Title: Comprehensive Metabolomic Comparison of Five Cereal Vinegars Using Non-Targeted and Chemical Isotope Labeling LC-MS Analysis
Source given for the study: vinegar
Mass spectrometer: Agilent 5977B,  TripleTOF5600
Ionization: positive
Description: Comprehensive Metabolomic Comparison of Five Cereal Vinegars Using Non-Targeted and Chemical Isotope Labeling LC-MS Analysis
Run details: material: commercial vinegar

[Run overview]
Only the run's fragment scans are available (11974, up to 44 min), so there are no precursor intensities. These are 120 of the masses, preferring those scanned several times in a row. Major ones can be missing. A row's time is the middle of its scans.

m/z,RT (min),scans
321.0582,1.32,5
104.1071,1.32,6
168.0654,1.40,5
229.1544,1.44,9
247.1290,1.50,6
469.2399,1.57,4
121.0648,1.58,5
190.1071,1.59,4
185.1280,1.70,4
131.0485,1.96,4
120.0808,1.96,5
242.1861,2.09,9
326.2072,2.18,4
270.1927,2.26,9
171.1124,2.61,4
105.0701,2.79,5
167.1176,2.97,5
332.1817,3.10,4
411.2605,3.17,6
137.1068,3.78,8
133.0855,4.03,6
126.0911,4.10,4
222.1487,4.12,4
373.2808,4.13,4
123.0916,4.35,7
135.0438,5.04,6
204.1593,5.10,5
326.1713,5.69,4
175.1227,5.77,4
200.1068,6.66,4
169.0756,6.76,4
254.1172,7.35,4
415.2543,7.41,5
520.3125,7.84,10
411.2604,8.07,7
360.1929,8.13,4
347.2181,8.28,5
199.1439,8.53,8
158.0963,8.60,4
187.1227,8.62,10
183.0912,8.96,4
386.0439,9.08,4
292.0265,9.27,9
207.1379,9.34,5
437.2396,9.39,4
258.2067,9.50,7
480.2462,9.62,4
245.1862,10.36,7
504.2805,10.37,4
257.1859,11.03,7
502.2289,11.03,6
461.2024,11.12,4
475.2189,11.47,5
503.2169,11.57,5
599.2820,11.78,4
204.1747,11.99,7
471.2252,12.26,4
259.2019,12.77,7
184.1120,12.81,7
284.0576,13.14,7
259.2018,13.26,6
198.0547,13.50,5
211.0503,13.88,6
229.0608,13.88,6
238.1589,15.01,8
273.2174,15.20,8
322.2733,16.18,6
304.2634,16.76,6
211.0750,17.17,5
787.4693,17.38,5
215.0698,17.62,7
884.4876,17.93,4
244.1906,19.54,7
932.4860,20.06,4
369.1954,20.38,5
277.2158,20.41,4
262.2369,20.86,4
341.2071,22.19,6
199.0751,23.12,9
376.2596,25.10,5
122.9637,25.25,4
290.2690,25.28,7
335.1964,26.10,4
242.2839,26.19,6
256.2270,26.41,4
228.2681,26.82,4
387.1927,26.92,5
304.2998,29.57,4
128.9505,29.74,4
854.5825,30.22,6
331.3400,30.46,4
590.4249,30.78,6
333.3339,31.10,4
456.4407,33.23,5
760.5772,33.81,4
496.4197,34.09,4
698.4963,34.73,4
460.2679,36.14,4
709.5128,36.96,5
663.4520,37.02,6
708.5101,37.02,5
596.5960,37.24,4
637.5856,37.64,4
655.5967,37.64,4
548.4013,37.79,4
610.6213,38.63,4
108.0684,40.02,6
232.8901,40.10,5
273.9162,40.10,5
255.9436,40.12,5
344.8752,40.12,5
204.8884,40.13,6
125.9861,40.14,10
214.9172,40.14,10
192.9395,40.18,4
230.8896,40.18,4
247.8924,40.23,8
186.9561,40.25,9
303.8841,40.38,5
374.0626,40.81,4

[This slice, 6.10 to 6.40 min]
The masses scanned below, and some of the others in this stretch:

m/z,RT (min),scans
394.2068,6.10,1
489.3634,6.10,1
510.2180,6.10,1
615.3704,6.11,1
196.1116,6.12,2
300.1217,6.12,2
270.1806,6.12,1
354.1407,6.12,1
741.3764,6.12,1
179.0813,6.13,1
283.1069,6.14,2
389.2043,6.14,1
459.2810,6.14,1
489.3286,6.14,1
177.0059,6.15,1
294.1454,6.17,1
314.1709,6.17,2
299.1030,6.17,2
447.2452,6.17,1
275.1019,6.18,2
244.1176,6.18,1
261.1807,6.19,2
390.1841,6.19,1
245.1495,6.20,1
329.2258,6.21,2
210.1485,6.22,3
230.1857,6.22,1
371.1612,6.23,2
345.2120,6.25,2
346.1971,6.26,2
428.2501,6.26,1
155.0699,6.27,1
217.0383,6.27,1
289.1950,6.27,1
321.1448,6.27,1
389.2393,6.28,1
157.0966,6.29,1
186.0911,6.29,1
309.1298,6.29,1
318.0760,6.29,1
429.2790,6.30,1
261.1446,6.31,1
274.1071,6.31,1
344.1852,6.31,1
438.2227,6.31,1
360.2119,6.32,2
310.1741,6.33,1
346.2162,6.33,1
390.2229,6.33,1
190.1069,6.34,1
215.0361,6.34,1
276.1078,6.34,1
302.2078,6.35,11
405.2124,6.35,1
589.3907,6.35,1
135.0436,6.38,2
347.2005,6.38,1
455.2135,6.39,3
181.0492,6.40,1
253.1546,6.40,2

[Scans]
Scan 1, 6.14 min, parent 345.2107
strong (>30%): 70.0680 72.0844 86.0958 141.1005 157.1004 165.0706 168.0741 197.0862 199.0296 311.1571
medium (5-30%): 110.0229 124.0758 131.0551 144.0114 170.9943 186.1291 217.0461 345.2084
Low-mass fragments fit 86.0958 C5H12N+. Possible markers: 86.0958 (leucine or isoleucine immonium).

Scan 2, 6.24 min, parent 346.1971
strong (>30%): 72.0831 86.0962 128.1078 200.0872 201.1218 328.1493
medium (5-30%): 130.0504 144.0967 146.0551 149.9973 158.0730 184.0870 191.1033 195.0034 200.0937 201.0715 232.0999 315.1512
Tentative composition C15H28N3O6+.

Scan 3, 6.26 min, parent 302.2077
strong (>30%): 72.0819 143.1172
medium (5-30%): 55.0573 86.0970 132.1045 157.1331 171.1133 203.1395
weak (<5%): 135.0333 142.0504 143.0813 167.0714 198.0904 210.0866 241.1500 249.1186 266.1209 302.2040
Likely formula C14H27N3O4 ([M+H]+, ion C14H28N3O4+).
Candidates for C14H27N3O4 [M+H]+, with the chance of each:
0.11 Ala-Val-Ile, CCC(C)C(NC(=O)C(NC(=O)C(C)N)C(C)C)C(=O)O
0.11 Ala-Val-Leu, CC(C)CC(NC(=O)C(NC(=O)C(C)N)C(C)C)C(=O)O
0.78 other
Fragment ions:
203.1395 C9H19N2O3+ (loss of C5H9NO)
171.1133 C8H15N2O2+
157.1331 C8H17N2O+
143.1172 C7H15N2O+
86.0970 C5H12N+
72.0819 C4H10N+

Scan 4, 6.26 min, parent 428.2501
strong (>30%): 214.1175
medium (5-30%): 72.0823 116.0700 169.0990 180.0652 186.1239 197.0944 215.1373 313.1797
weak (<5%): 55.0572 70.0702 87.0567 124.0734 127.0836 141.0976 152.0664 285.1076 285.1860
Likely formula C19H33N5O6 ([M+H]+, ion C19H34N5O6+). Likely class: Carboxylic acids and derivatives.
Candidates for C19H33N5O6 [M+H]+, with the chance of each:
0.10 CC(C)C(N)C(=O)NC(CC(N)=O)C(=O)NC(C(=O)N1CCCC1C(=O)O)C(C)C (in silico)
0.06 CC(C)C(NC(=O)C(N)CC(N)=O)C(=O)NC(C(=O)N1CCCC1C(=O)O)C(C)C (in silico)
0.84 other
Fragment ions:
313.1797 C18H23N3O2+•
214.1175 C9H16N3O3+
197.0944 C12H11N3+•
186.1239 C8H16N3O2+
180.0652 C9H10NO3+
116.0700 C5H10NO2+

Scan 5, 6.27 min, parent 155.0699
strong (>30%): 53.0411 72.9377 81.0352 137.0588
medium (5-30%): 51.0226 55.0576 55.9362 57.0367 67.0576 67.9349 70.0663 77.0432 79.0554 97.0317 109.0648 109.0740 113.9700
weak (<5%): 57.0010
Neutral losses: H2O to 137.0588, CH2O2 to 109.0648. Low-mass fragments fit 79.0554 C6H7+, 51.0226 C4H3+.

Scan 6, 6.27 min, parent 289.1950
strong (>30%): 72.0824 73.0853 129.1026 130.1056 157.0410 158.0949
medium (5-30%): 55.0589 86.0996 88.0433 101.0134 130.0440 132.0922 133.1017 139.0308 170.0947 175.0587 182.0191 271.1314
Ion formula C13H26N3O4+; adduct and structure open. The selected precursor is its M+1 isotope peak.

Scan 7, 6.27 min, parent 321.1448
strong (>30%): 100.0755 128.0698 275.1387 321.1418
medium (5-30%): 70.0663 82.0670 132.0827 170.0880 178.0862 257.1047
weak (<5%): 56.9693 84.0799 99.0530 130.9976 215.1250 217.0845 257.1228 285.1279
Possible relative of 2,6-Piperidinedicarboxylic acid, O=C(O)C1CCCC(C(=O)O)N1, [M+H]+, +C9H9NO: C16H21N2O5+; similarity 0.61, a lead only. Neutral losses: CH2O2 to 275.1387. Low-mass fragments fit 70.0663 C4H8N+. Possible markers: 70.0663 (proline immonium).

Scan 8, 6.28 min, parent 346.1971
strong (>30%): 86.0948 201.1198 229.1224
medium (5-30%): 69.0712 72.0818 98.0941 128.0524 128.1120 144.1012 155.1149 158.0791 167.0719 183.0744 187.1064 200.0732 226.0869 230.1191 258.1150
Low-mass fragments fit 72.0818 C4H10N+.

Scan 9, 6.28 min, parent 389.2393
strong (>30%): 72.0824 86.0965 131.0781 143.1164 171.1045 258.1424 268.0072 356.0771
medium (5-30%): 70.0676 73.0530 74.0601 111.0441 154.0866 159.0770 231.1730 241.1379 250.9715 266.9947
Tentative composition C17H33N4O6+. The call may need more than this one scan.

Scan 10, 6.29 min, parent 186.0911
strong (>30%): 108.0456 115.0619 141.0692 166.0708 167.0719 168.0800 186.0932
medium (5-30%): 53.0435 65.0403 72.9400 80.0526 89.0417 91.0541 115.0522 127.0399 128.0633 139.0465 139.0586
Tentative formulas, best first: C12H12NO+ 0.91. Top candidate: [M+H]+ of C12H11NO. Under C12H12NO+: peaks explained: 168.0800 C12H10N+, 141.0692 C11H9+, 108.0456 C6H6NO+, 91.0541 C7H7+. Neutral losses: H2O to 168.0800, CH3NO to 141.0692, C6H6 to 108.0456.

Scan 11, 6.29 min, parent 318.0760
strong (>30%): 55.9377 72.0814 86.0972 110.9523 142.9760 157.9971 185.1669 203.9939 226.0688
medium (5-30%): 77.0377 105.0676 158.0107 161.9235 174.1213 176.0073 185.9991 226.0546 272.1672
Low-mass fragments fit 86.0972 C5H12N+, 72.0814 C4H10N+. Possible markers: 86.0972 (leucine or isoleucine immonium).

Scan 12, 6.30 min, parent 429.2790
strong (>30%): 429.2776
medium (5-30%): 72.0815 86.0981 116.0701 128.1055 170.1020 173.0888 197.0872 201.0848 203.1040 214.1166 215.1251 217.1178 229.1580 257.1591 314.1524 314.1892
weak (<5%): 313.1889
Low-mass fragments fit 116.0701 C5H10NO2+, 72.0815 C4H10N+.

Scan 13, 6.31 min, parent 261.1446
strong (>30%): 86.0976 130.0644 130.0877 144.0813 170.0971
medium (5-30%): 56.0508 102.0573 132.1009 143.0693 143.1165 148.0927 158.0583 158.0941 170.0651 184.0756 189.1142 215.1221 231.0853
Tentative formulas, best first: C11H21N2O5+ 0.08. Low-mass fragments fit 170.0971 C12H12N+, 86.0976 C5H12N+.

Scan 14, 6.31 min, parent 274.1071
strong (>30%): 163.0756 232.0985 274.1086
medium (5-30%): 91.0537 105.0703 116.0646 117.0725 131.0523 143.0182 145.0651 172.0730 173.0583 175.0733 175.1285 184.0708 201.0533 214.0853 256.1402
Likely formula C15H15NO4 ([M+H]+, ion C15H16NO4+).

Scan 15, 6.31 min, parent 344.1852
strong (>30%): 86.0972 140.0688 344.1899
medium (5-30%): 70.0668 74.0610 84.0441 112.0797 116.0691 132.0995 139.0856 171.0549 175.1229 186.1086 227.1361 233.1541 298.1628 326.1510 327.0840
Low-mass fragments fit 86.0972 C5H12N+, 84.0441 C4H6NO+, 74.0610 C3H8NO+. Possible markers: 86.0972 (leucine or isoleucine immonium), 84.0441 (glutamate or glutamine fragment).

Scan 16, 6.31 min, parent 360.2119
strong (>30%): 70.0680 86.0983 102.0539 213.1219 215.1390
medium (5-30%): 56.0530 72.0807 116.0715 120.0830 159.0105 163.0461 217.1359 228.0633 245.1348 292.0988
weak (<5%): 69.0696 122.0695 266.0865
Tentative composition C16H30N3O6+. The call may need more than this one scan.

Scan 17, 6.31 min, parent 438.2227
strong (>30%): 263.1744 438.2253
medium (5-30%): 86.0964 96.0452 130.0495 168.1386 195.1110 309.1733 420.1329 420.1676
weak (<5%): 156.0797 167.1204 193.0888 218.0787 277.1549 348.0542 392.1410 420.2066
Low-mass fragments fit 130.0495 C5H8NO3+, 96.0452 C5H6NO+, 86.0964 C5H12N+. Possible markers: 86.0964 (leucine or isoleucine immonium).

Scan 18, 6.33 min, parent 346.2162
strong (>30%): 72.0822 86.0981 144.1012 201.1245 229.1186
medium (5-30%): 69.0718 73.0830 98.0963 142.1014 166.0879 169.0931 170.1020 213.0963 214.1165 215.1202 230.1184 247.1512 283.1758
Likely formula C15H28N4O5 ([M+H]+, ion C15H29N4O5+). The selected precursor is its M+1 isotope peak.

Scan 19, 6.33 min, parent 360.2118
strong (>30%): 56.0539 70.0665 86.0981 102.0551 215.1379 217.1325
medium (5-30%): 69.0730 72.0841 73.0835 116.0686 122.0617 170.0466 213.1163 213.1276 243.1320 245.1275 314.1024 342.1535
Tentative composition C16H30N3O6+. The call may need more than this one scan.

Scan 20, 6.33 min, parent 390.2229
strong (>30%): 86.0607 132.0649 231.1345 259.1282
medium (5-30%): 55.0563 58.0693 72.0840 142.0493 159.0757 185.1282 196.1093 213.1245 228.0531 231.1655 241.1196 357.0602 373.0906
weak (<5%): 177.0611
Likely formula C17H31N3O7 ([M+H]+, ion C17H32N3O7+).
Fragment ions:
259.1282 C11H19N2O5+
241.1196 C11H17N2O4+
231.1345 C10H19N2O4+
213.1245 C10H17N2O3+
196.1093 C9H14N3O2+
185.1282 C9H17N2O2+
159.0757 C6H11N2O3+
142.0493 C6H8NO3+
132.0649 C5H10NO3+
86.0607 C4H8NO+

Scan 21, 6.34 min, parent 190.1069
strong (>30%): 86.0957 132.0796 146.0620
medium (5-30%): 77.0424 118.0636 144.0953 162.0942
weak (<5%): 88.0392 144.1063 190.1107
Ion formula C8H16NO4+; adduct and structure open.

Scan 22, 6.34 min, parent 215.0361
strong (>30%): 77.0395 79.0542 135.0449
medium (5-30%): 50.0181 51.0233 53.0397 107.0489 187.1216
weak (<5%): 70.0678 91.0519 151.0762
Likely formula C9H10O4S ([M+H]+, ion C9H11O4S+).
Fragment ions:
135.0449 C8H7O2+ (loss of CH4O2S)
107.0489 C7H7O+
79.0542 C6H7+
77.0395 C6H5+
53.0397 C4H5+
51.0233 C4H3+

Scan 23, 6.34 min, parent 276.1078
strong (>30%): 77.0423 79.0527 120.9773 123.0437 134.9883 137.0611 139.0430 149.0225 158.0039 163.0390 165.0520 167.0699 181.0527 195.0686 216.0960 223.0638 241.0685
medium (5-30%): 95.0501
Tentative composition C11H18NO7+.

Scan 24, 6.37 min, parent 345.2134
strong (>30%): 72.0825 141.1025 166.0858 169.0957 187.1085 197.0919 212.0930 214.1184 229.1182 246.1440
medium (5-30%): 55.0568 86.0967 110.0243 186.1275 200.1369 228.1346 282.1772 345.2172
Ion formula C15H29N4O5+; adduct and structure open. Likely class: Polypeptides.
Fragment ions:
345.2172 C15H29N4O5+ precursor
246.1440 C10H20N3O4+ (loss of C5H9NO)
229.1182 C10H17N2O4+
228.1346 C10H18N3O3+
214.1184 C9H16N3O3+
212.0930 C10H14NO4+
197.0919 C9H13N2O3+
187.1085 C8H15N2O3+
186.1275 C13H16N+
166.0858 C9H12NO2+
141.1025 C7H13N2O+
110.0243 C5H4NO2+
86.0967 C5H12N+

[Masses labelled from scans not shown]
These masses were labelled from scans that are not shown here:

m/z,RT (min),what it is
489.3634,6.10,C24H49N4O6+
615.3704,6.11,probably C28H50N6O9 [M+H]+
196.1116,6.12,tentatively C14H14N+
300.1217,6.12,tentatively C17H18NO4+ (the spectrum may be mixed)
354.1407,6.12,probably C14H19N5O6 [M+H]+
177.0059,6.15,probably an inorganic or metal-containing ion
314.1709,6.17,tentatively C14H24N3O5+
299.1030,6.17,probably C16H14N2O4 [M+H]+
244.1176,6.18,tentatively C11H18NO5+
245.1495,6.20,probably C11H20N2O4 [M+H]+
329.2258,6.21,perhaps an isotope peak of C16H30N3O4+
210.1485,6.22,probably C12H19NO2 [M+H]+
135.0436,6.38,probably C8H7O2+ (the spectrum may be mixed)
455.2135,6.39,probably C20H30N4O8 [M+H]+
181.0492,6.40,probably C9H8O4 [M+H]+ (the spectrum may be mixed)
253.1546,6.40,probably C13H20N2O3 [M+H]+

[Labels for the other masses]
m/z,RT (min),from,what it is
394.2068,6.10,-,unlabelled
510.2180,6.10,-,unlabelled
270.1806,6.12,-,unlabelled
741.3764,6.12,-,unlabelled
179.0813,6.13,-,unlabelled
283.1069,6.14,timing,probably [M+K]+ of the molecule that gives 245.1495 (C11H20N2O4)
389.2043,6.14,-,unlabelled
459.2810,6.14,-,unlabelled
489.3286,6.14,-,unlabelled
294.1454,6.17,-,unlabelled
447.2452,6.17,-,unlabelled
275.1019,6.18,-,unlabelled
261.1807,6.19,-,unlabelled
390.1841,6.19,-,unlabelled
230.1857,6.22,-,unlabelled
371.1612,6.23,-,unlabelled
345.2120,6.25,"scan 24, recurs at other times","C15H29N4O5+ (perhaps background, or a peak's tail)"
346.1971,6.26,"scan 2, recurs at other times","tentatively C15H28N3O6+ (perhaps background, or a peak's tail)"
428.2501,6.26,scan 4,probably C19H33N5O6 [M+H]+
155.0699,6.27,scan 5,unlabelled
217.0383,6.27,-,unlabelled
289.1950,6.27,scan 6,perhaps an isotope peak of C13H26N3O4+
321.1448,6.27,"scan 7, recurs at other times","unlabelled (perhaps background, or a peak's tail)"
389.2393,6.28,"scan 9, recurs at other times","tentatively C17H33N4O6+ (perhaps background, or a peak's tail)"
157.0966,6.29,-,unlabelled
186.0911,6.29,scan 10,unlabelled
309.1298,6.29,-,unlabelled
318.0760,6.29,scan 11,unlabelled
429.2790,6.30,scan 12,unlabelled
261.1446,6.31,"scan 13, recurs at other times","unlabelled (perhaps background, or a peak's tail)"
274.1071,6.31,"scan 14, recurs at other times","probably C15H15NO4 [M+H]+ (perhaps background, or a peak's tail)"
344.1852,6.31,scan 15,unlabelled
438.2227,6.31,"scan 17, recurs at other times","unlabelled (perhaps background, or a peak's tail)"
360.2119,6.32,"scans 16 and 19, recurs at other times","tentatively C16H30N3O6+ (perhaps background, or a peak's tail)"
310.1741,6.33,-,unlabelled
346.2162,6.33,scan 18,perhaps an isotope peak of C15H29N4O5+
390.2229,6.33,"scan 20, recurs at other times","probably C17H31N3O7 [M+H]+ (perhaps background, or a peak's tail)"
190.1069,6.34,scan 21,probably C8H16NO4+
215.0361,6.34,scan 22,probably C9H10O4S [M+H]+
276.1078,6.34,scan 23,tentatively C11H18NO7+
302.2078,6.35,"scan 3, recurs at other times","probably C14H27N3O4 [M+H]+ (perhaps background, or a peak's tail)"
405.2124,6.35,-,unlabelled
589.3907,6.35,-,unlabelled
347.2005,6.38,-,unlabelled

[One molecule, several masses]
- At 6.20 min, 2 masses probably come from one molecule, C11H20N2O4: 245.1495 [M+H]+ and 283.1069 [M+K]+.